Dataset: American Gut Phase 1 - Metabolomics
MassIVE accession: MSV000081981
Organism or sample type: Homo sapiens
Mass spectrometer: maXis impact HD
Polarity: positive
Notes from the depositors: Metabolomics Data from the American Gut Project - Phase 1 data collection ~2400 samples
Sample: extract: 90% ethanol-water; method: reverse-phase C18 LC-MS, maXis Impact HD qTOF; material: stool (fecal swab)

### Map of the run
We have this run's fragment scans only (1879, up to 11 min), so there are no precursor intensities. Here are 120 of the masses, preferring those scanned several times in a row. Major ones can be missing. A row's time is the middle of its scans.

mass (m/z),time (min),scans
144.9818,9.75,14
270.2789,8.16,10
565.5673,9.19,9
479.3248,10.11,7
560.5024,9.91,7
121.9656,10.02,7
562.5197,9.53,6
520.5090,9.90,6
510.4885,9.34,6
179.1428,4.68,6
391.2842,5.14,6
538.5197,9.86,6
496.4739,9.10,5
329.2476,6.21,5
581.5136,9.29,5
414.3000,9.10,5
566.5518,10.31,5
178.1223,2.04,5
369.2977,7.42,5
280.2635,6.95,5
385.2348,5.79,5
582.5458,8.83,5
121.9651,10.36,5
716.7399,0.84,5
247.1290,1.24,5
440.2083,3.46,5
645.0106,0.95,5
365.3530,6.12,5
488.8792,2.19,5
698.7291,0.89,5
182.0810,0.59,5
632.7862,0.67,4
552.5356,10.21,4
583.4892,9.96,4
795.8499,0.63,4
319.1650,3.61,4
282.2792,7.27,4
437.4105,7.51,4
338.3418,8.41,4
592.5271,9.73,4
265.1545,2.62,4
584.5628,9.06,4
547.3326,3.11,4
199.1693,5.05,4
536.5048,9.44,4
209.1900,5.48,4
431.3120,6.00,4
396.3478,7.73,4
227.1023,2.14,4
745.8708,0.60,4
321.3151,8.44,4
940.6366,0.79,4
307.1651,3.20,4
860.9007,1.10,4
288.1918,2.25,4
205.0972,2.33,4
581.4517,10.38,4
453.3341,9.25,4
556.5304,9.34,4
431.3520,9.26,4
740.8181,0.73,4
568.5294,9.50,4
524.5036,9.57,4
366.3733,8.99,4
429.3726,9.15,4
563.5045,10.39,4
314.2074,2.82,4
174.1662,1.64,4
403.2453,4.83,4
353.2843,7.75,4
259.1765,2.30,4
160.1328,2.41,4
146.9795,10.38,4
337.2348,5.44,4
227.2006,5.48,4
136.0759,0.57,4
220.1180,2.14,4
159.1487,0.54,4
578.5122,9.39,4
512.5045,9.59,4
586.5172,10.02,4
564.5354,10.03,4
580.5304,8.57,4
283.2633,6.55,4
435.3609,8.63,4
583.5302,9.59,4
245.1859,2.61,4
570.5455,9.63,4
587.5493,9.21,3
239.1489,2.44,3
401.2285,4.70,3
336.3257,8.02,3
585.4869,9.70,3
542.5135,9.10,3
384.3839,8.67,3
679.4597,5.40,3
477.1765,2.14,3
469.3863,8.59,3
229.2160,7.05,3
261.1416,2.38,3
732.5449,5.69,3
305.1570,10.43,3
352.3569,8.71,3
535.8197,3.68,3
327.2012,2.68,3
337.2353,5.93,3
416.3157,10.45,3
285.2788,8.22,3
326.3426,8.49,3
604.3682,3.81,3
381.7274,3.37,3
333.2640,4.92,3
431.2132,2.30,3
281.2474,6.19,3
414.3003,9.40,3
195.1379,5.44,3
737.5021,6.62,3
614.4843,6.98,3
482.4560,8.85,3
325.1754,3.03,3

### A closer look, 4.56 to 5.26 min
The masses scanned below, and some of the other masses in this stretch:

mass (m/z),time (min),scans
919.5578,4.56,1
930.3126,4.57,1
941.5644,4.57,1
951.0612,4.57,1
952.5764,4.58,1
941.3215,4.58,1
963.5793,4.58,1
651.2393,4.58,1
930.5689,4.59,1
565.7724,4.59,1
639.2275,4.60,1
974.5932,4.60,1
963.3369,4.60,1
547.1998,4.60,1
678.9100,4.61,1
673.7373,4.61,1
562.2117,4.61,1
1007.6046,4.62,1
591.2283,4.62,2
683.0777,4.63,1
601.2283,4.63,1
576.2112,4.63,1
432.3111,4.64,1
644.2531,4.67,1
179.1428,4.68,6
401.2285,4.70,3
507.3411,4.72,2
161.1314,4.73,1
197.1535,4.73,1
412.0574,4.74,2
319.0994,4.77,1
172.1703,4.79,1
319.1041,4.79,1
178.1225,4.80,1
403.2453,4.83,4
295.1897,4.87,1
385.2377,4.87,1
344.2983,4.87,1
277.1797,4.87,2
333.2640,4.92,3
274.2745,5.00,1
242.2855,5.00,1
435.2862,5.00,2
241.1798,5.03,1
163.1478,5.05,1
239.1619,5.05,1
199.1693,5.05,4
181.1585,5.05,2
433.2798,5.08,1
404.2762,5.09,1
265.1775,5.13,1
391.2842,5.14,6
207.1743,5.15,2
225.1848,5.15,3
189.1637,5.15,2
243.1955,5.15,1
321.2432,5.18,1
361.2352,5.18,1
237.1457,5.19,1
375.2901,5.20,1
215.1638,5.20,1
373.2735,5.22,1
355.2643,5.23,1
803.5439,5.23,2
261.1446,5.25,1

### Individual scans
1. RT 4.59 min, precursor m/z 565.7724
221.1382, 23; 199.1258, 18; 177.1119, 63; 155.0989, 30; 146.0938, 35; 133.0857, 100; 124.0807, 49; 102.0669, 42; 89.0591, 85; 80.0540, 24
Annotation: Low-mass fragments fit 133.0857 C6H13O3+, 89.0591 C4H9O2+.

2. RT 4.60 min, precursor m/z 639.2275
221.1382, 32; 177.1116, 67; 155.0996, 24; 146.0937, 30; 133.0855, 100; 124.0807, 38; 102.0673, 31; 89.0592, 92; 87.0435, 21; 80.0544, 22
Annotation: Low-mass fragments fit 133.0855 C6H13O3+, 89.0592 C4H9O2+, 87.0435 C4H7O2+.

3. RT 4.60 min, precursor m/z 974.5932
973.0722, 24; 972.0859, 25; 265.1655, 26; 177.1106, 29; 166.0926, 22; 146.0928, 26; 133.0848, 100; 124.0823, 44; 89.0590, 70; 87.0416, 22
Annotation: Low-mass fragments fit 89.0590 C4H9O2+.

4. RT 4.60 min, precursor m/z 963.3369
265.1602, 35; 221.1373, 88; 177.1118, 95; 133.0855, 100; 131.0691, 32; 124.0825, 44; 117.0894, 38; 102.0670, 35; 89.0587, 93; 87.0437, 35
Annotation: Low-mass fragments fit 133.0855 C6H13O3+, 87.0437 C4H7O2+.

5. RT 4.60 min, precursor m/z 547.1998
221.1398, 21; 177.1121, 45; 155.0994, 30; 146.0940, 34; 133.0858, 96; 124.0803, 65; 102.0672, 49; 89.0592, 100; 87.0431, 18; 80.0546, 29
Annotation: Low-mass fragments fit 133.0858 C6H13O3+, 89.0592 C4H9O2+.

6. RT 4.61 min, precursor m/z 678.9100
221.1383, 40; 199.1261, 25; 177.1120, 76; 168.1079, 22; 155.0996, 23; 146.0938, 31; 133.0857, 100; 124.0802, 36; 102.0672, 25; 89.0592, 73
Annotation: Low-mass fragments fit 133.0857 C6H13O3+, 89.0592 C4H9O2+.

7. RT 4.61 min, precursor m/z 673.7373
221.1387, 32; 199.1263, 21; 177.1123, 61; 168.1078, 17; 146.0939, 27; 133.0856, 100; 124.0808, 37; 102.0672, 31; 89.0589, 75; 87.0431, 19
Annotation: Low-mass fragments fit 133.0856 C6H13O3+, 89.0589 C4H9O2+, 87.0431 C4H7O2+.

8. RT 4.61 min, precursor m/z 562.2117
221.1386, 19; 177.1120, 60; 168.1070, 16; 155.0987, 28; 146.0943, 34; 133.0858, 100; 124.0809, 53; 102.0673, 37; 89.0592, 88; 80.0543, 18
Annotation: Low-mass fragments fit 133.0858 C6H13O3+, 89.0592 C4H9O2+.

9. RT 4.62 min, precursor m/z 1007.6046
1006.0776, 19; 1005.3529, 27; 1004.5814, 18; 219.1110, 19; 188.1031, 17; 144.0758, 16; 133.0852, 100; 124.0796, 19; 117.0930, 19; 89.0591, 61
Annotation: Low-mass fragments fit 144.0758 C5H10N3O2+, 133.0852 C6H13O3+, 89.0591 C4H9O2+.

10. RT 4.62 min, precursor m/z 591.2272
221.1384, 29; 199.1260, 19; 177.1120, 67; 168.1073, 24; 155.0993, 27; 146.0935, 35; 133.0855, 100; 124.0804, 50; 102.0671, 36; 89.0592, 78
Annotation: Low-mass fragments fit 133.0855 C6H13O3+, 89.0592 C4H9O2+.

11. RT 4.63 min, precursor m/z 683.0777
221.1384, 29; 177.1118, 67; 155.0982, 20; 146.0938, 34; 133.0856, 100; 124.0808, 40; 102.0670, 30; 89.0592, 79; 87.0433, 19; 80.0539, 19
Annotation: Low-mass fragments fit 133.0856 C6H13O3+, 89.0592 C4H9O2+, 87.0433 C4H7O2+.

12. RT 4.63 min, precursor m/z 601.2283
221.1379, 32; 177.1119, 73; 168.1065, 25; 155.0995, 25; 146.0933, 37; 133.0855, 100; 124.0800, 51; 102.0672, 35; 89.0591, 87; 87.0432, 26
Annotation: Low-mass fragments fit 133.0855 C6H13O3+, 89.0591 C4H9O2+, 87.0432 C4H7O2+.

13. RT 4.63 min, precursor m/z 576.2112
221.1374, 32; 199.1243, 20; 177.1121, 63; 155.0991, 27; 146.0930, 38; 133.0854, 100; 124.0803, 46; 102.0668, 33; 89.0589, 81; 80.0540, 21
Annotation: Low-mass fragments fit 133.0854 C6H13O3+, 89.0589 C4H9O2+.

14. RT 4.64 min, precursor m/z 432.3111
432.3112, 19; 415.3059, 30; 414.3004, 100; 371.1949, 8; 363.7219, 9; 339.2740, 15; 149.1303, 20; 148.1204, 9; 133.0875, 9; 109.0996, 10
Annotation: Composition C26H42NO4+; not identified further.

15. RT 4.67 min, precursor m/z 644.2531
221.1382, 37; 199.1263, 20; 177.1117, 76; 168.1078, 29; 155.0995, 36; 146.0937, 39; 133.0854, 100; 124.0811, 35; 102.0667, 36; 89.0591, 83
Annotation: Low-mass fragments fit 133.0854 C6H13O3+, 89.0591 C4H9O2+.

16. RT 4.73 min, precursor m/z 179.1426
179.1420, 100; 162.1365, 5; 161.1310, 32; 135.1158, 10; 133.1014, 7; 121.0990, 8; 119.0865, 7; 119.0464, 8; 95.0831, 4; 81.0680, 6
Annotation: Composition C12H19O+; not identified further. A better scan would help confirm this. (p = 0.95).
Annotated peaks:
133.1014: C10H13+ loss of C2H6O
135.1158: C10H15+ loss of C2H4O
161.1310: C12H17+ loss of H2O
179.1420: C12H19O+ precursor
Candidates for C12H18O [M+H]+, with the chance of each:
2-(cyclohexen-1-yl)cyclohexan-1-one, O=C1CCCCC1C1=CCCCC1 9%
Geijerone, C=CC1(C)CCC(=O)CC1C(=C)C 5%
11-methylidene-12-oxatricyclo[5.3.2.01,6]dodecane, C=C1OC2CCCC13CCCCC23 3%
11-methyl-7-oxatetracyclo[6.3.1.01,6.04,11]dodecane, CC12CCC3CC14CCC2CC4O3 3%
not listed 80%

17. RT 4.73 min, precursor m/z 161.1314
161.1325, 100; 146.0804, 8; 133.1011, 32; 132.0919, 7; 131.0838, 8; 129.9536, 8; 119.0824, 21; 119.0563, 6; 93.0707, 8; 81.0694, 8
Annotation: Low-mass fragments fit 133.1011 C10H13+, 81.0694 C6H9+.

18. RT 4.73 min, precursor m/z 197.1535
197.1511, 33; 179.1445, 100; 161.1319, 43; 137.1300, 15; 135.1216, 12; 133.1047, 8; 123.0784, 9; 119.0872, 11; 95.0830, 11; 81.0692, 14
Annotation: Composition C12H21O2+; not identified further. This ion alone may not settle the call.

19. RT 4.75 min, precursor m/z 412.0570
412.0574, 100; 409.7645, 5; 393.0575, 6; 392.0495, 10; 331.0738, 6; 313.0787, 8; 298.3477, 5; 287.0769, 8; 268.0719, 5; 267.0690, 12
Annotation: C17H13F3N3O4S+; most likely C17H12F3N3O4S as [M+H]+. No structure assigned. (p = 0.89).
Annotated peaks:
267.0690: C13H11F2NO3+•
287.0769: C16H10F3N2+
313.0787: C14H12F3N2O3+ loss of C3HNOS
331.0738: C16H11F2N3O3+•
392.0495: C17H12F2N3O4S+ loss of HF
393.0575: C17H13F2N3O4S+•
412.0574: C17H13F3N3O4S+ precursor
Candidates for C17H12F3N3O4S [M+H]+, with the chance of each:
Carboxylic acid celecoxib, NS(=O)(=O)c1ccc(-n2nc(C(F)(F)F)cc2-c2ccc(C(=O)O)cc2)cc1 47%
NS(=O)(=O)c1ccc(-n2nc(C(F)(F)F)cc2-c2cccc(C(=O)O)c2)cc1 (in silico) 3%
NS(=O)(=O)c1ccc(-n2nc(-c3ccc(C(=O)O)cc3)cc2C(F)(F)F)cc1 (in silico) 3%
not listed 47%

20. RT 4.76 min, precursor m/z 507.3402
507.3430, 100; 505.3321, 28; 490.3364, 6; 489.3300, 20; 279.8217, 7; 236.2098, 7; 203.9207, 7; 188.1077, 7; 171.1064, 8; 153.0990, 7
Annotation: No annotation.

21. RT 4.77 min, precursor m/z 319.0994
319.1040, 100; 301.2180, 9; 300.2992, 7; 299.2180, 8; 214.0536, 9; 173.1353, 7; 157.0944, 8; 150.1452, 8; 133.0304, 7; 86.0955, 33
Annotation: Low-mass fragments fit 86.0955 C5H12N+.

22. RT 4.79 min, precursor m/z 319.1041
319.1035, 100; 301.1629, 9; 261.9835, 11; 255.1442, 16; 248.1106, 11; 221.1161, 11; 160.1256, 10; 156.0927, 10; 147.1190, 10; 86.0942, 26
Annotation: No confident match or formula.

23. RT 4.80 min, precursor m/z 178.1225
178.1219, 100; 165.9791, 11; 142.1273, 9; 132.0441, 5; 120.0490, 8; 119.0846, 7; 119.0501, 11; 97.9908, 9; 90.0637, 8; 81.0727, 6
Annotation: Best ion formula, uncertain: C11H16NO+.

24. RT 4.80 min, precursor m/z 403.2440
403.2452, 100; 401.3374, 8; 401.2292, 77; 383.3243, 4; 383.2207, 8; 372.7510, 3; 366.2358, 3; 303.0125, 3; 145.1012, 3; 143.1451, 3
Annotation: Best ion formula, uncertain: C22H36NaO5+. A better scan would help confirm this.

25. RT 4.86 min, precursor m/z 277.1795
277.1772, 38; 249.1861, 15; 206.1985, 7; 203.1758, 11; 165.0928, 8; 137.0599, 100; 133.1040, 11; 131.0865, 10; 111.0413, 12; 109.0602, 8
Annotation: Composition C17H25O3+; not identified further. (p = 0.97).
Annotated peaks:
137.0599: C8H9O2+
277.1772: C17H25O3+ precursor

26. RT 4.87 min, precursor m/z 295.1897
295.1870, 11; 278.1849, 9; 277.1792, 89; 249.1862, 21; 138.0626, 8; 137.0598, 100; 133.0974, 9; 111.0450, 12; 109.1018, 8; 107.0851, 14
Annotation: Composition C17H27O4+; not identified further. A better scan would help confirm this. (p = 0.96).
Annotated peaks:
107.0851: C8H11+
137.0598: C8H9O2+
277.1792: C17H25O3+ loss of H2O
295.1870: C17H27O4+ precursor

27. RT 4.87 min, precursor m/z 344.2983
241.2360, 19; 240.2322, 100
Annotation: Composition C19H39N2O3+; not identified further. The selected precursor is its M+1 isotope peak. (p = 0.92)

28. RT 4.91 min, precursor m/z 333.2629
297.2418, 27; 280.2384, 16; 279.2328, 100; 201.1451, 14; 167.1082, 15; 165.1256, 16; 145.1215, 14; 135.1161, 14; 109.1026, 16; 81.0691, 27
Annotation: Best ion formula, uncertain: C18H37O5+.

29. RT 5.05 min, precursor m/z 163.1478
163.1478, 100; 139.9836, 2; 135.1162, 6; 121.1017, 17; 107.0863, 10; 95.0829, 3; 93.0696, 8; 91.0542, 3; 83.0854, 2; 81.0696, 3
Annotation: Best ion formula, uncertain: C12H19+. A better scan would help confirm this.

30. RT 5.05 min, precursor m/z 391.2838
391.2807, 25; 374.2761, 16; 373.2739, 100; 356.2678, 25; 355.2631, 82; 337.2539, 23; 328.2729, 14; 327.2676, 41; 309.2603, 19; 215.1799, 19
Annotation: Composition C24H39O4+; not identified further. A better scan would help confirm this.

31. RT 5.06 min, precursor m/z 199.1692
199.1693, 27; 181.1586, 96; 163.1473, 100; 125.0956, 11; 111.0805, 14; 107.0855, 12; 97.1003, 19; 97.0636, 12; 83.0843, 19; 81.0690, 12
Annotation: Composition C12H23O2+; not identified further. (p = 1.00). Likely class: Lactones.
Annotated peaks:
81.0690: C6H9+
83.0843: C6H11+
97.0636: C6H9O+
97.1003: C7H13+
107.0855: C8H11+
111.0805: C7H11O+ loss of C5H12O
125.0956: C8H13O+ loss of C4H10O
163.1473: C12H19+ loss of 2 H2O
181.1586: C12H21O+ loss of H2O
199.1693: C12H23O2+ precursor

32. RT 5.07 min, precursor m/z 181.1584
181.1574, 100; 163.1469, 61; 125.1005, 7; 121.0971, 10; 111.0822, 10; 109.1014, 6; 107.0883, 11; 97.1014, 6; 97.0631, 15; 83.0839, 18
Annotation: Composition C12H21O+; not identified further. A better scan would help confirm this. (p = 0.97).
Annotated peaks:
97.1014: C7H13+ loss of C5H8O
109.1014: C8H13+ loss of C4H8O
163.1469: C12H19+ loss of H2O
181.1574: C12H21O+ precursor

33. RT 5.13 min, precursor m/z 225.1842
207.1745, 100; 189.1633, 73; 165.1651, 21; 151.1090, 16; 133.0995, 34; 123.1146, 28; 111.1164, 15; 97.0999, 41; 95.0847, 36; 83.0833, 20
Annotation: Composition C14H25O2+; not identified further. A better scan would help confirm this.

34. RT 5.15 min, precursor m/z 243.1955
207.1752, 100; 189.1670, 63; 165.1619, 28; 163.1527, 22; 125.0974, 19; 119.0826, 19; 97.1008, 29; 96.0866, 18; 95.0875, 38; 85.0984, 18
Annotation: Composition C14H27O3+; not identified further.

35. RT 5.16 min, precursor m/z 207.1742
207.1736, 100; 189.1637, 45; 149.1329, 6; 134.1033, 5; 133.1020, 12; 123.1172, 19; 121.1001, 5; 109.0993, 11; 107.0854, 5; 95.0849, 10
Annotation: Composition C14H23O+; not identified further. This ion alone may not settle the call. (p = 0.98).
Annotated peaks:
95.0849: C7H11+
107.0854: C8H11+
121.1001: C9H13+ loss of C5H10O
123.1172: C9H15+ loss of C5H8O
189.1637: C14H21+ loss of H2O
207.1736: C14H23O+ precursor

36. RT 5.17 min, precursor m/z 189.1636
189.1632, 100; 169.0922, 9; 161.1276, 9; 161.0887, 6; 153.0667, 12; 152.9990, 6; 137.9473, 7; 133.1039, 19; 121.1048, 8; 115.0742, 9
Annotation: Composition C14H21+; not identified further. A better scan would help confirm this.

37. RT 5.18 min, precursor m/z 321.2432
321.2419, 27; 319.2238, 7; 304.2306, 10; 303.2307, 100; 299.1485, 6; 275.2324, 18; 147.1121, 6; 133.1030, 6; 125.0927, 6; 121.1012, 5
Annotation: Composition C20H33O3+; not identified further. (p = 0.96).
Annotated peaks:
121.1012: C9H13+
303.2307: C20H31O2+ loss of H2O
321.2419: C20H33O3+ precursor

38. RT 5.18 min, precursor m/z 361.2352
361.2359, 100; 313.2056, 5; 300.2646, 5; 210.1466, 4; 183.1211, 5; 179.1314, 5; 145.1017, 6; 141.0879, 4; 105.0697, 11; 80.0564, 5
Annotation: Low-mass fragments fit 105.0697 C8H9+.

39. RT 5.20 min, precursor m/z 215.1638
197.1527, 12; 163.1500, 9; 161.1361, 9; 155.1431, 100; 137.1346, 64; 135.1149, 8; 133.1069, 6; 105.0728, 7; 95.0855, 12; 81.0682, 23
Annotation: C12H23O3+; most likely C12H22O3 as [M+H]+. No structure assigned. A better scan would help confirm this. (p = 0.92).
Annotated peaks:
95.0855: C7H11+
155.1431: C10H19O+ loss of C2H4O2
197.1527: C12H21O2+ loss of H2O

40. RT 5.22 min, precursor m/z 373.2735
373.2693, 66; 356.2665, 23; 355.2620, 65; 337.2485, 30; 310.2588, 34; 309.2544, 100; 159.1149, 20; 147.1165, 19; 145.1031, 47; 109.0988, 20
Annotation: Neutral losses: H2O to 355.2620. Low-mass fragments fit 147.1165 C11H15+.

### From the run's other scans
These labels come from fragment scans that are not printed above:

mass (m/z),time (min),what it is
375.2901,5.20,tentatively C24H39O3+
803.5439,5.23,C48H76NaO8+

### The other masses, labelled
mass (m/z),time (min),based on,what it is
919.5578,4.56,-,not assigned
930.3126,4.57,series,"likely a PEG-type polymer or detergent, in a series with steps of C2H4O"
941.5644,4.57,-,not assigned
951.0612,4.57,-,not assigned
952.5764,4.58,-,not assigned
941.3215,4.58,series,"likely a PEG-type polymer or detergent, in a series with steps of C2H4O"
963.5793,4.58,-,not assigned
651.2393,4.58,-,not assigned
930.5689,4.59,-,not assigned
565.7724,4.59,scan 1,not assigned
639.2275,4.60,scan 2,not assigned
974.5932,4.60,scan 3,not assigned
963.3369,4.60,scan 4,not assigned
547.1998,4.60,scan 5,not assigned
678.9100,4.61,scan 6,not assigned
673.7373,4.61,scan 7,not assigned
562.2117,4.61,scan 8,not assigned
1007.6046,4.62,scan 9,not assigned
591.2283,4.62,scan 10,not assigned
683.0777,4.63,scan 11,not assigned
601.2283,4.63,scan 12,not assigned
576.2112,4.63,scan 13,not assigned
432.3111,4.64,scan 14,probably C26H42NO4+
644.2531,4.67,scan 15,not assigned
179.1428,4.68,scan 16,probably C12H19O+
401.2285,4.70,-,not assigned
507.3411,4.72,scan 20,not assigned
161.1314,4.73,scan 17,not assigned
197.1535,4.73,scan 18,probably C12H21O2+
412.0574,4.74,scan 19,probably C17H12F3N3O4S [M+H]+
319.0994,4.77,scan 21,not assigned
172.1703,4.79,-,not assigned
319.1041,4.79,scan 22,not assigned
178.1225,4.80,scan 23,tentatively C11H16NO+
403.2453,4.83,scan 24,tentatively C22H36NaO5+
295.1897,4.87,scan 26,probably C17H27O4+
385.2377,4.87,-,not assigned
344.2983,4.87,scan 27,perhaps an isotope peak of C19H39N2O3+
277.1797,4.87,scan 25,C17H25O3+
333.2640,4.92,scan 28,tentatively C18H37O5+
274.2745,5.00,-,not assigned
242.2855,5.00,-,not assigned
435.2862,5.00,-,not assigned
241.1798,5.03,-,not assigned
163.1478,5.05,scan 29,tentatively C12H19+
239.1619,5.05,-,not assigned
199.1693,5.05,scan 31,C12H23O2+
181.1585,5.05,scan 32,probably C12H21O+
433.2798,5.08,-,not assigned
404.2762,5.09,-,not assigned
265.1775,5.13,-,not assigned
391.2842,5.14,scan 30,probably C24H39O4+
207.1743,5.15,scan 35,probably C14H23O+
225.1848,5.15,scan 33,probably C14H25O2+
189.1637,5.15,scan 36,probably C14H21+
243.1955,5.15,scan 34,probably C14H27O3+
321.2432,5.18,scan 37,C20H33O3+
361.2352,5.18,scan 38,not assigned
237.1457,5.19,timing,probably [M+Na]+ of the molecule that gives 215.1638 (C12H22O3)
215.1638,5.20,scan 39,probably C12H22O3 [M+H]+
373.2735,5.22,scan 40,not assigned
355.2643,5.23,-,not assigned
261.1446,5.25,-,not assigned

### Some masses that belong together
- At 5.20 min, 2 masses probably come from one molecule, C12H22O3: 215.1638 [M+H]+ and 237.1457 [M+Na]+.